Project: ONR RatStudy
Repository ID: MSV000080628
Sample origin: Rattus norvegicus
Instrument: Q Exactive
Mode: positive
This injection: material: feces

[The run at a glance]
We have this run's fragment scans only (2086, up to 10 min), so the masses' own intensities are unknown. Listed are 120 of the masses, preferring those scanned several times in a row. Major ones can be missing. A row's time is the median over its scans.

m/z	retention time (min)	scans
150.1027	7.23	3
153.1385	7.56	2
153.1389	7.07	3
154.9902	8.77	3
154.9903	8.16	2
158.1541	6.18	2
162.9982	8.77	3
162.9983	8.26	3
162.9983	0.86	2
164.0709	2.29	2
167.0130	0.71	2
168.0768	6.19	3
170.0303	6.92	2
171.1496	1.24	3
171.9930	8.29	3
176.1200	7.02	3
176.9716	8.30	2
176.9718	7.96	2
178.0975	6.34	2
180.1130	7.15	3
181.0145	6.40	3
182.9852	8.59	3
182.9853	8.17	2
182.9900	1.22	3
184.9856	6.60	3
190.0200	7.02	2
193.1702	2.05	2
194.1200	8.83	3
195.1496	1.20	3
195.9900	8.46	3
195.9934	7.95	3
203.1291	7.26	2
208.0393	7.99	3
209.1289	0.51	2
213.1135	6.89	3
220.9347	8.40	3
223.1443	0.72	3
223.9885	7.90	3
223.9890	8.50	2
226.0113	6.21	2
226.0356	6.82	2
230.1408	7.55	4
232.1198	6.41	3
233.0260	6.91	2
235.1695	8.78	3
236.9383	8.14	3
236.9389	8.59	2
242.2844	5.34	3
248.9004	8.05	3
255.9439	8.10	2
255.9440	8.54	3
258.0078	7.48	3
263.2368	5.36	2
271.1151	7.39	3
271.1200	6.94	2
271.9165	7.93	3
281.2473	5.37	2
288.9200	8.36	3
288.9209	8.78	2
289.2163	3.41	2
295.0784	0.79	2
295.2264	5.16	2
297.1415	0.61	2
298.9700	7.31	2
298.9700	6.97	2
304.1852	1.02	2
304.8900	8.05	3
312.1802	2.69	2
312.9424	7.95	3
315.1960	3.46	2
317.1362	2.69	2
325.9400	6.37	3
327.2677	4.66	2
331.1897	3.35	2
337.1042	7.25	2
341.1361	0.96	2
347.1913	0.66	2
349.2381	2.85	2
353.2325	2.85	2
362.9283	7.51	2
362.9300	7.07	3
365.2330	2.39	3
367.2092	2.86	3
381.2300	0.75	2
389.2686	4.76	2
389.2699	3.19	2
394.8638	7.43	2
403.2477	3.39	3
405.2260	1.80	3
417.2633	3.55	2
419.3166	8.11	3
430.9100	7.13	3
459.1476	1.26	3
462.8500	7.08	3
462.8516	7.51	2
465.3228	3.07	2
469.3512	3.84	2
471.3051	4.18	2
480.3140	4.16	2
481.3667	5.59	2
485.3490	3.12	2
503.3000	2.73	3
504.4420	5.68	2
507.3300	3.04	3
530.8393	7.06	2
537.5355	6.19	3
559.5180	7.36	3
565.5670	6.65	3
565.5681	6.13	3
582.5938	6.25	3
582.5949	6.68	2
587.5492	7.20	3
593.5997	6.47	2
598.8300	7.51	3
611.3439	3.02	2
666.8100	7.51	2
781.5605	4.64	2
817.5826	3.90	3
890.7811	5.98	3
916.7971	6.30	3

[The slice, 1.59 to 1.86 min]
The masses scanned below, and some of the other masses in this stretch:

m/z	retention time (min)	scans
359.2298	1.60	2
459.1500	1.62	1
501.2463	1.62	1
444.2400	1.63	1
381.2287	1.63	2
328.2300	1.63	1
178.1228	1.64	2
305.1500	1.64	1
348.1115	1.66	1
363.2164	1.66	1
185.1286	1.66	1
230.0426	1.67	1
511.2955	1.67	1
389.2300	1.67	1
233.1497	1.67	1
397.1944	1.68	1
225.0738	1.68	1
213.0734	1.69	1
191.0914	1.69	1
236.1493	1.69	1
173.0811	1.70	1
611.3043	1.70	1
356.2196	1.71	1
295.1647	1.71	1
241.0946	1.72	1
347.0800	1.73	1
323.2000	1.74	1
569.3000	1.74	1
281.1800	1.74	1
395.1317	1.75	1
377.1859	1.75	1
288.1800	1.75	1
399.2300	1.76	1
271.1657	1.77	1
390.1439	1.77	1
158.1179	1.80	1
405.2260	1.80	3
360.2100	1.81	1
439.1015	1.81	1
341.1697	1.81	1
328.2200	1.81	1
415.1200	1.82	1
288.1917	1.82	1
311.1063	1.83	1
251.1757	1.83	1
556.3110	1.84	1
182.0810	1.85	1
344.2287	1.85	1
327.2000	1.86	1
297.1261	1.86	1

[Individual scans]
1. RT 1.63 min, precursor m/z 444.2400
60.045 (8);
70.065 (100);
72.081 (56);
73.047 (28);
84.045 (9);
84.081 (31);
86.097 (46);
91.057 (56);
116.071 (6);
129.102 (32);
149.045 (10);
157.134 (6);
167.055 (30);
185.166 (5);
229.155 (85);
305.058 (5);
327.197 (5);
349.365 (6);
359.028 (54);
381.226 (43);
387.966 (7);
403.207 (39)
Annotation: By mass alone: 116.071 C5H10NO2+, 86.097 C5H12N+, 84.081 C5H10N+, 84.045 C4H6NO+, 72.081 C4H10N+, 70.065 C4H8N+, 60.045 C2H6NO+. Often a marker: 86.097 (leucine or isoleucine immonium), 84.081 (lysine or pipecolate immonium), 70.065 (proline immonium); isomers are possible.

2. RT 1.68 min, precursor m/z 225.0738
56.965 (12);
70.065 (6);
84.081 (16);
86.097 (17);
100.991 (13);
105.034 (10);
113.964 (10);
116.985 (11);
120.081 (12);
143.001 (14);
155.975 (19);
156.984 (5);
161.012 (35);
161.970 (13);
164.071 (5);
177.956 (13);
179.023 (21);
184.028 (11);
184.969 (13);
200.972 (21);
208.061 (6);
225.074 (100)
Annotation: By mass alone: 120.081 C8H10N+, 70.065 C4H8N+. Often a marker: 120.081 (phenylalanine immonium), 70.065 (proline immonium); isomers are possible.

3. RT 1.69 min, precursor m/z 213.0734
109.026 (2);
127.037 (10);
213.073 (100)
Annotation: Likely formula C8H14O5 ([M+Na]+, ion C8H14NaO5+). (p = 0.82).
Peaks: 109.026 C4H6NaO2+ loss of C4H8O3; 127.037 C4H8NaO3+ loss of C4H6O2; 213.073 C8H14NaO5+ (precursor)

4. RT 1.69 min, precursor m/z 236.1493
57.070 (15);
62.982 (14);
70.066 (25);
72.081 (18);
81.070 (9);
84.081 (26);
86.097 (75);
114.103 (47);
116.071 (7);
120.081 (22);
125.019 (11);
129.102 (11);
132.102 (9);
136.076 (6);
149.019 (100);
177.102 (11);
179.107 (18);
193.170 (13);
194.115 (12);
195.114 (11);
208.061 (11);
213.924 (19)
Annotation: By mass alone: 120.081 C8H10N+, 116.071 C5H10NO2+, 86.097 C5H12N+, 84.081 C5H10N+, 72.081 C4H10N+, 70.066 C4H8N+, 57.070 C4H9+. Often a marker: 120.081 (phenylalanine immonium), 86.097 (leucine or isoleucine immonium), 84.081 (lysine or pipecolate immonium); isomers are possible.

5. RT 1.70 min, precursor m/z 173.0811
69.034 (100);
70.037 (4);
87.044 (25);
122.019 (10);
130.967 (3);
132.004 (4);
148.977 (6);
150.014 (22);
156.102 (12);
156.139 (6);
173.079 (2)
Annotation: Tentative composition C8H13O4+. (p = 0.57).
Peaks: 69.034 C4H5O+ loss of C4H8O3; 87.044 C4H7O2+ loss of C4H6O2; 173.079 C8H13O4+ (precursor)

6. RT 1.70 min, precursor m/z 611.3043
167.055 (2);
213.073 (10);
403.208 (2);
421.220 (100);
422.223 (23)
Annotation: [2M+Na]+ of C15H22N2O4; probably H-Tyr-Leu-OH, CC(C)CC(NC(=O)C(N)Cc1ccc(O)cc1)C(=O)O or a near isomer. (p = 0.80) Class: Carboxylic acids and derivatives. Another ion of the same compound would help confirm this.

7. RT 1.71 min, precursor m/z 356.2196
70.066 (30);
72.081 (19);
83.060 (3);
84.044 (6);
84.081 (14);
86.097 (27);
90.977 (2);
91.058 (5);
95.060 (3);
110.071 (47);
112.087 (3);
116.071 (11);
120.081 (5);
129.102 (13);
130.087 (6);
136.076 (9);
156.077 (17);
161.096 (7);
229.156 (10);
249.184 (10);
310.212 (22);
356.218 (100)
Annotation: Likely formula C17H29N3O5 ([M+H]+, ion C17H30N3O5+). A better scan would help confirm this. (p = 0.70).
Peaks: 70.066 C4H8N+; 72.081 C4H10N+; 83.060 C4H7N2+; 84.044 C4H6NO+; 84.081 C5H10N+; 86.097 C5H12N+; 95.060 C5H7N2+; 110.071 C5H8N3+; 112.087 C5H10N3+; 116.071 C5H10NO2+; 120.081 C8H10N+; 129.102 C6H13N2O+; 130.087 C6H12NO2+; 136.076 C8H10NO+; 156.077 C6H10N3O2+; 161.096 C11H13O+ loss of C6H17N3O4; 229.156 C11H21N2O3+ loss of C6H9NO2; 249.184 C16H25O2+ loss of CH5N3O3; 310.212 C16H28N3O3+ loss of CH2O2; 356.218 C17H30N3O5+ (precursor)

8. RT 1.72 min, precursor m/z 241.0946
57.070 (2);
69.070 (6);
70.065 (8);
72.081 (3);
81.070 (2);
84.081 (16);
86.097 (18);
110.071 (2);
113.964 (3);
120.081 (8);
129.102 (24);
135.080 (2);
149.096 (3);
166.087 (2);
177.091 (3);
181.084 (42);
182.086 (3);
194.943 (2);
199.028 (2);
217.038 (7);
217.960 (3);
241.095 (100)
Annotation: Tentative composition C12H14N2NaO2+. Another ion of the same compound would help confirm this.

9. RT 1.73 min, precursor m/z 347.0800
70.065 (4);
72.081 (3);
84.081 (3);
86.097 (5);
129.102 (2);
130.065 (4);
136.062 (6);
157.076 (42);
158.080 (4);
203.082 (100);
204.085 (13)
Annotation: By mass alone: 157.076 C10H9N2+, 86.097 C5H12N+. Formula candidates: C15H15N4O4S+, score 0.14.

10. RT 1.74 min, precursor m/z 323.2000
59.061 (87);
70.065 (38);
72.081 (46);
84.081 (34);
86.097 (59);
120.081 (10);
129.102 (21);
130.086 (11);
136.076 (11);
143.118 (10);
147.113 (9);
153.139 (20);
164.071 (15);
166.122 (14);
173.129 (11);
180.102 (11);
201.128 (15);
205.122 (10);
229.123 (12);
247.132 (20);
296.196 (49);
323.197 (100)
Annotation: By mass alone: 153.139 C9H17N2+, 147.113 C6H15N2O2+, 120.081 C8H10N+, 86.097 C5H12N+, 84.081 C5H10N+, 72.081 C4H10N+, 70.065 C4H8N+, 59.061 C2H7N2+. Often a marker: 86.097 (leucine or isoleucine immonium), 84.081 (lysine or pipecolate immonium), 70.065 (proline immonium); isomers are possible.

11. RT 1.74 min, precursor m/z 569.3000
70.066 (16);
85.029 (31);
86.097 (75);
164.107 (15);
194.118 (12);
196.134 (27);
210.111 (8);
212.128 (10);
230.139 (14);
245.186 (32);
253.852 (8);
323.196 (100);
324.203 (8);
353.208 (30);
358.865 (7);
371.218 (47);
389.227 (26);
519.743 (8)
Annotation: By mass alone: 86.097 C5H12N+, 85.029 C4H5O2+, 70.066 C4H8N+. Often a marker: 86.097 (leucine or isoleucine immonium), 70.066 (proline immonium); isomers are possible.

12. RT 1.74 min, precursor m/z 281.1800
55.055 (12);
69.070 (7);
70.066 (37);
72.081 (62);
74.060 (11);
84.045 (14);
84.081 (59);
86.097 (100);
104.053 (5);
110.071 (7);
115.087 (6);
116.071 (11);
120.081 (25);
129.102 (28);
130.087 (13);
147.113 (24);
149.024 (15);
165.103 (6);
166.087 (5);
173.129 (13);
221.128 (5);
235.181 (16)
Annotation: By mass alone: 120.081 C8H10N+, 116.071 C5H10NO2+, 115.087 C5H11N2O+, 86.097 C5H12N+, 84.081 C5H10N+, 74.060 C3H8NO+, 72.081 C4H10N+, 70.066 C4H8N+, 69.070 C5H9+, 55.055 C4H7+. Often a marker: 120.081 (phenylalanine immonium), 86.097 (leucine or isoleucine immonium), 84.081 (lysine or pipecolate immonium); isomers are possible.

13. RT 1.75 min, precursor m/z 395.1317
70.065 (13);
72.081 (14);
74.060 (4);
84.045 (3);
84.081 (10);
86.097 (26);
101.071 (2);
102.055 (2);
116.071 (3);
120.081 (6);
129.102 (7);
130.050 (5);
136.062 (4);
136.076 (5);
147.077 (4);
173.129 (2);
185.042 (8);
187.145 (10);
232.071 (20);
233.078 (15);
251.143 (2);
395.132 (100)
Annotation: Losses from the precursor: C6H10O5 to 233.078. By mass alone: 130.050 C5H8NO3+, 120.081 C8H10N+, 116.071 C5H10NO2+, 102.055 C4H8NO2+, 101.071 C4H9N2O+, 86.097 C5H12N+, 84.081 C5H10N+, 84.045 C4H6NO+, 74.060 C3H8NO+, 72.081 C4H10N+, 70.065 C4H8N+. Often a marker: 120.081 (phenylalanine immonium), 86.097 (leucine or isoleucine immonium), 84.081 (lysine or pipecolate immonium); isomers are possible. Formula candidates: C15H19N6O7+, score 0.12.

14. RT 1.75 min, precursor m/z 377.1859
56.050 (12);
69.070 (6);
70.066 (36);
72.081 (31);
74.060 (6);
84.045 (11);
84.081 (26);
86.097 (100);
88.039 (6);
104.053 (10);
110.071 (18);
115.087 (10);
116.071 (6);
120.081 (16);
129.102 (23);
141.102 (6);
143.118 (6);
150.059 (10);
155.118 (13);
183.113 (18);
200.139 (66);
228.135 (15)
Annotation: [M+H]+ of C15H28N4O5S; a weak lead is Ile-Asn-Met, CCC(C)C(N)C(=O)NC(CC(N)=O)C(=O)NC(CCSC)C(=O)O or something close to it. (p = 0.52). Class: Polypeptides.
Peaks: 56.050 C3H6N+; 69.070 C5H9+; 70.066 C4H8N+; 72.081 C4H10N+; 74.060 C3H8NO+; 84.045 C4H6NO+; 84.081 C5H10N+; 86.097 C5H12N+; 88.039 C3H6NO2+; 104.053 C4H10NS+; 110.071 C5H8N3+; 115.087 C5H11N2O+; 116.071 C5H10NO2+; 120.081 C8H10N+; 129.102 C6H13N2O+; 141.102 C7H13N2O+; 143.118 C7H15N2O+; 150.059 C5H12NO2S+; 155.118 C8H15N2O+; 183.113 C9H15N2O2+ loss of C6H14N2O3S; 200.139 C9H18N3O2+ loss of C6H11NO3S; 228.135 C10H18N3O3+ loss of C5H11NO2S

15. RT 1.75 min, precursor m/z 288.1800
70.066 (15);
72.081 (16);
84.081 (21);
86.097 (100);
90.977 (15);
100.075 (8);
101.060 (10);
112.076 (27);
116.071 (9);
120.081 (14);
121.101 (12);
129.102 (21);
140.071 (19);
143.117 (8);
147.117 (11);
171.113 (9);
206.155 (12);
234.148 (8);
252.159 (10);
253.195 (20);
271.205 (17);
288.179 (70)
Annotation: Likely formula C14H25NO5 ([M+H]+, ion C14H26NO5+). A better scan would help confirm this. (p = 0.80).
Peaks: 70.066 C4H8N+; 72.081 C4H10N+; 84.081 C5H10N+; 86.097 C5H12N+; 100.075 C5H10NO+ loss of C9H16O4; 101.060 C5H9O2+ loss of C9H17NO3; 112.076 C6H10NO+ loss of C8H16O4; 116.071 C5H10NO2+ loss of C9H16O3; 120.081 C8H10N+; 121.101 C9H13+ loss of C5H13NO5; 140.071 C7H10NO2+ loss of C7H16O3; 147.117 C11H15+; 206.155 C13H20NO+; 234.148 C14H20NO2+ loss of 3 H2O; 252.159 C14H22NO3+ loss of 2 H2O; 288.179 C14H26NO5+ (precursor)

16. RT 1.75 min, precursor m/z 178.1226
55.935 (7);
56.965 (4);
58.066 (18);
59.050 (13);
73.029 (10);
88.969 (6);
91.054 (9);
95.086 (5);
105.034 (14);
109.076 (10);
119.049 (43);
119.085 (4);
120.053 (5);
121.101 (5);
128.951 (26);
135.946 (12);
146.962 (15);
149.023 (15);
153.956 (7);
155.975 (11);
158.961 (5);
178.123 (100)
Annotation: [M]+ of C11H16NO; best candidate, uncertain: trimethyl(phenacyl)azanium, C[N+](C)(C)CC(=O)c1ccccc1.

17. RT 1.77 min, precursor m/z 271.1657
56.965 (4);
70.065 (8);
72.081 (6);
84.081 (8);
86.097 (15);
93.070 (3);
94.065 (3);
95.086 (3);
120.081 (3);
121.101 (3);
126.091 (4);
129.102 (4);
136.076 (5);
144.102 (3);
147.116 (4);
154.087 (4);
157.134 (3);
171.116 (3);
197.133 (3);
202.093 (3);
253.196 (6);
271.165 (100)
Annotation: By mass alone: 154.087 C8H12NO2+, 136.076 C8H10NO+, 121.101 C9H13+, 120.081 C8H10N+, 95.086 C7H11+, 94.065 C6H8N+, 93.070 C7H9+, 86.097 C5H12N+, 84.081 C5H10N+, 72.081 C4H10N+, 70.065 C4H8N+. Often a marker: 136.076 (tyrosine immonium), 120.081 (phenylalanine immonium), 86.097 (leucine or isoleucine immonium); isomers are possible. Formula candidates: C13H23N2O4+, score 0.28.

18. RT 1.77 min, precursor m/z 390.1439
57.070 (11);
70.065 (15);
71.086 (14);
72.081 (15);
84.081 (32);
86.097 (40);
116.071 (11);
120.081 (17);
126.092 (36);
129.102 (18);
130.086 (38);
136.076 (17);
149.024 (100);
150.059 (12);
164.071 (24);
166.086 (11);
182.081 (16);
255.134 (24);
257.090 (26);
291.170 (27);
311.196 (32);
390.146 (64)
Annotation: By mass alone: 120.081 C8H10N+, 116.071 C5H10NO2+, 86.097 C5H12N+, 84.081 C5H10N+, 72.081 C4H10N+, 71.086 C5H11+, 70.065 C4H8N+, 57.070 C4H9+. Often a marker: 120.081 (phenylalanine immonium), 86.097 (leucine or isoleucine immonium), 84.081 (lysine or pipecolate immonium); isomers are possible.

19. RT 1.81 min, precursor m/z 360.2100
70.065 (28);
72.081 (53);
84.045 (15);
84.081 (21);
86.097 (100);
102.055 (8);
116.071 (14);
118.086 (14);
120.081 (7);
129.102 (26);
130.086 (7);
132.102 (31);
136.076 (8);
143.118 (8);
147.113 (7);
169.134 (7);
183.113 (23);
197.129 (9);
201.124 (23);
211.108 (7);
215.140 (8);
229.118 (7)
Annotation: [M+H]+ of C16H29N3O6; a weak lead is Glu-Val-Leu, CC(C)CC(NC(=O)C(NC(=O)C(N)CCC(=O)O)C(C)C)C(=O)O or something close to it. (p = 0.52).
Ranked candidates for C16H29N3O6 [M+H]+: Glu-Val-Leu, CC(C)CC(NC(=O)C(NC(=O)C(N)CCC(=O)O)C(C)C)C(=O)O, p=35%; Glu-Val-Ile, CCC(C)C(NC(=O)C(NC(=O)C(N)CCC(=O)O)C(C)C)C(=O)O, p=5%; not listed, p=60%
Peaks: 70.065 C4H8N+; 72.081 C4H10N+; 84.045 C4H6NO+; 84.081 C5H10N+; 86.097 C5H12N+; 102.055 C4H8NO2+; 116.071 C5H10NO2+; 118.086 C5H12NO2+; 120.081 C8H10N+; 129.102 C6H13N2O+; 130.086 C6H12NO2+; 132.102 C6H14NO2+; 136.076 C8H10NO+; 143.118 C7H15N2O+; 147.113 C6H15N2O2+; 169.134 C9H17N2O+ loss of C7H13NO5; 183.113 C9H15N2O2+ loss of C7H15NO4; 197.129 C10H17N2O2+ loss of C6H13NO4; 201.124 C9H17N2O3+ loss of C7H13NO3; 211.108 C10H15N2O3+ loss of C6H15NO3; 215.140 C10H19N2O3+ loss of C6H11NO3; 229.118 C10H17N2O4+ loss of C6H13NO2

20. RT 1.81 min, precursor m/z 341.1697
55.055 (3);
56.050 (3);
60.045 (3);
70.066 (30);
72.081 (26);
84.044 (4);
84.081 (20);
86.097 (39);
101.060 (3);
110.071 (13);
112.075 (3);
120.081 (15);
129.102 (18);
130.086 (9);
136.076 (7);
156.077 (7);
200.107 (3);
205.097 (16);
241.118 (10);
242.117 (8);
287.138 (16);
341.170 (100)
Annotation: Likely formula C16H24N2O6 ([M+H]+, ion C16H25N2O6+). (p = 0.76).
Peaks: 55.055 C4H7+; 56.050 C3H6N+; 60.045 C2H6NO+; 70.066 C4H8N+; 72.081 C4H10N+; 84.044 C4H6NO+; 84.081 C5H10N+; 86.097 C5H12N+; 101.060 C5H9O2+; 120.081 C8H10N+; 129.102 C6H13N2O+; 130.086 C6H12NO2+; 136.076 C8H10NO+; 200.107 C13H14NO+; 205.097 C11H13N2O2+ loss of C5H12O4; 241.118 C11H17N2O4+ loss of C5H8O2; 242.117 C15H16NO2+; 287.138 C16H19N2O3+ loss of 3 H2O; 341.170 C16H25N2O6+ (precursor)

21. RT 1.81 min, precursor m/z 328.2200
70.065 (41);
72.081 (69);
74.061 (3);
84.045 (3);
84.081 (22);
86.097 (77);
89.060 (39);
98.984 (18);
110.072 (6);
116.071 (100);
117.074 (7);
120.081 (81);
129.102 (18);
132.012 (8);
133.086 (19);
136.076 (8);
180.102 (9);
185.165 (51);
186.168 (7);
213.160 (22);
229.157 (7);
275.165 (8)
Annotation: By mass alone: 120.081 C8H10N+, 116.071 C5H10NO2+, 89.060 C4H9O2+, 86.097 C5H12N+, 84.081 C5H10N+, 72.081 C4H10N+, 70.065 C4H8N+. Often a marker: 120.081 (phenylalanine immonium), 89.060 (polyethylene glycol unit), 86.097 (leucine or isoleucine immonium); isomers are possible.

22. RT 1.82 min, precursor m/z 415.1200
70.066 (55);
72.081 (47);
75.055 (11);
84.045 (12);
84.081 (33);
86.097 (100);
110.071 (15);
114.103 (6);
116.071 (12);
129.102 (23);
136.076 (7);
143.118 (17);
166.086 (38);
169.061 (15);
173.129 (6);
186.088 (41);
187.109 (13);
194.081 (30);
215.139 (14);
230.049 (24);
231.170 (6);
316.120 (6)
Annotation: By mass alone: 116.071 C5H10NO2+, 86.097 C5H12N+, 84.081 C5H10N+, 84.045 C4H6NO+, 75.055 C2H7N2O+, 72.081 C4H10N+, 70.066 C4H8N+. Often a marker: 86.097 (leucine or isoleucine immonium), 84.081 (lysine or pipecolate immonium), 70.066 (proline immonium); isomers are possible. Formula candidates: C14H19N6O9+, score 0.13.

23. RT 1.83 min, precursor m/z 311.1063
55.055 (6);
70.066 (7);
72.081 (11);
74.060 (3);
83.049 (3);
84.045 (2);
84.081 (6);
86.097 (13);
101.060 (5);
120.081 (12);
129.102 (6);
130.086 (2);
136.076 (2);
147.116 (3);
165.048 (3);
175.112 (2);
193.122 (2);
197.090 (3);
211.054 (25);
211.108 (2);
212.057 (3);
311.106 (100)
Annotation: Losses from the precursor: C6H10O4 to 165.048. By mass alone: 136.076 C8H10NO+, 120.081 C8H10N+, 86.097 C5H12N+, 84.081 C5H10N+, 84.045 C4H6NO+, 74.060 C3H8NO+, 72.081 C4H10N+, 70.066 C4H8N+, 55.055 C4H7+. Often a marker: 120.081 (phenylalanine immonium), 86.097 (leucine or isoleucine immonium), 84.081 (lysine or pipecolate immonium); isomers are possible. Formula candidates: C14H19N2O4S+, score 0.46.

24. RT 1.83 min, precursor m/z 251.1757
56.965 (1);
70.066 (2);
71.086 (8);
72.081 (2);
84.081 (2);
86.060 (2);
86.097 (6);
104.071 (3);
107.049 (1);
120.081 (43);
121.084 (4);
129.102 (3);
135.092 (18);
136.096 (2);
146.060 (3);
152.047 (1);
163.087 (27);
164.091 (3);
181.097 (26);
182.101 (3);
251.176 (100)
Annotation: Likely formula C14H22N2O2 ([M+H]+, ion C14H23N2O2+). (p = 0.87). Class: Benzene and substituted derivatives.
Peaks: 70.066 C4H8N+ loss of C10H15NO2; 71.086 C5H11+ loss of C9H12N2O2; 72.081 C4H10N+ loss of C10H13NO2; 84.081 C5H10N+ loss of C9H13NO2; 86.060 C4H8NO+ loss of C10H15NO; 86.097 C5H12N+ loss of C9H11NO2; 104.071 C4H10NO2+ loss of C10H13N; 120.081 C8H10N+ loss of C6H13NO2; 129.102 C6H13N2O+ loss of C8H10O; 135.092 C8H11N2+ loss of C6H12O2; 163.087 C9H11N2O+ loss of C5H12O; 181.097 C9H13N2O2+ loss of C5H10; 251.176 C14H23N2O2+ (precursor)

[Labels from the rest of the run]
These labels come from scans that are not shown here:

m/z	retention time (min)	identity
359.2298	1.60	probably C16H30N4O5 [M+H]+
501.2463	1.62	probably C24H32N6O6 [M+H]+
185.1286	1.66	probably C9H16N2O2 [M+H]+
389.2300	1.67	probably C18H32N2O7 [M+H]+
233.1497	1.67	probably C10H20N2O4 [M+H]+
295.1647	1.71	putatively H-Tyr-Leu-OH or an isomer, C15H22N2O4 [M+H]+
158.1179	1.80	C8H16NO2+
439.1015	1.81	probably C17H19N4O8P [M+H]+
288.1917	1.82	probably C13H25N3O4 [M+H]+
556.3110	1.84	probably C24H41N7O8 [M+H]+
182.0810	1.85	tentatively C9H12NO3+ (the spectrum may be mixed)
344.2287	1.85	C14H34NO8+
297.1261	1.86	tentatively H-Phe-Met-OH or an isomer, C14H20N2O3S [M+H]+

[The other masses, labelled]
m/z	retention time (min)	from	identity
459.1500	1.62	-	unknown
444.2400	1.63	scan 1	unknown
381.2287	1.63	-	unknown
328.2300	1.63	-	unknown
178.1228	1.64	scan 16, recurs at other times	tentatively trimethyl(phenacyl)azanium, C11H16NO [M]+ (perhaps background, or a peak's tail)
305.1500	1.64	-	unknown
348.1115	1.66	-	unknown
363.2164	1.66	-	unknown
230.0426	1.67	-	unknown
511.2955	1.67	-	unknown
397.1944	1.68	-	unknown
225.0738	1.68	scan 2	unknown
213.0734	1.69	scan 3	probably C8H14O5 [M+Na]+
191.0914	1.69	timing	probably [M+H]+ of the molecule that gives 213.0734 (C8H14O5)
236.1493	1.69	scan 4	unknown
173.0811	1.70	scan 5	tentatively C8H13O4+
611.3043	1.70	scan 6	likely H-Tyr-Leu-OH or an isomer, C15H22N2O4 [2M+Na]+
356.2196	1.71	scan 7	probably C17H29N3O5 [M+H]+
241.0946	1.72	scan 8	tentatively C12H14N2NaO2+
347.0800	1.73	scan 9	unknown
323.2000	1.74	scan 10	unknown
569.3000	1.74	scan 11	unknown
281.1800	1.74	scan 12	unknown
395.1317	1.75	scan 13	unknown
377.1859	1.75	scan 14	tentatively Ile-Asn-Met or an isomer, C15H28N4O5S [M+H]+
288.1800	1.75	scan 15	probably C14H25NO5 [M+H]+
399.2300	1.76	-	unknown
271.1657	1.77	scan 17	unknown
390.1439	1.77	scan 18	unknown
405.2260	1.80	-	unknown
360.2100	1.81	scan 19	tentatively Glu-Val-Leu or an isomer, C16H29N3O6 [M+H]+
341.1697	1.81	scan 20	probably C16H24N2O6 [M+H]+
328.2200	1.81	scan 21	unknown
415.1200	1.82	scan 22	unknown
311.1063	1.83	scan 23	unknown
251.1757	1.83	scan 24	probably C14H22N2O2 [M+H]+
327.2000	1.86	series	probably an ethoxylated polymer, one of a series with steps of C2H4O

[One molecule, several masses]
- At 1.69 min, 2 masses probably come from one molecule, C8H14O5: 213.0734 [M+Na]+ and 191.0914 [M+H]+.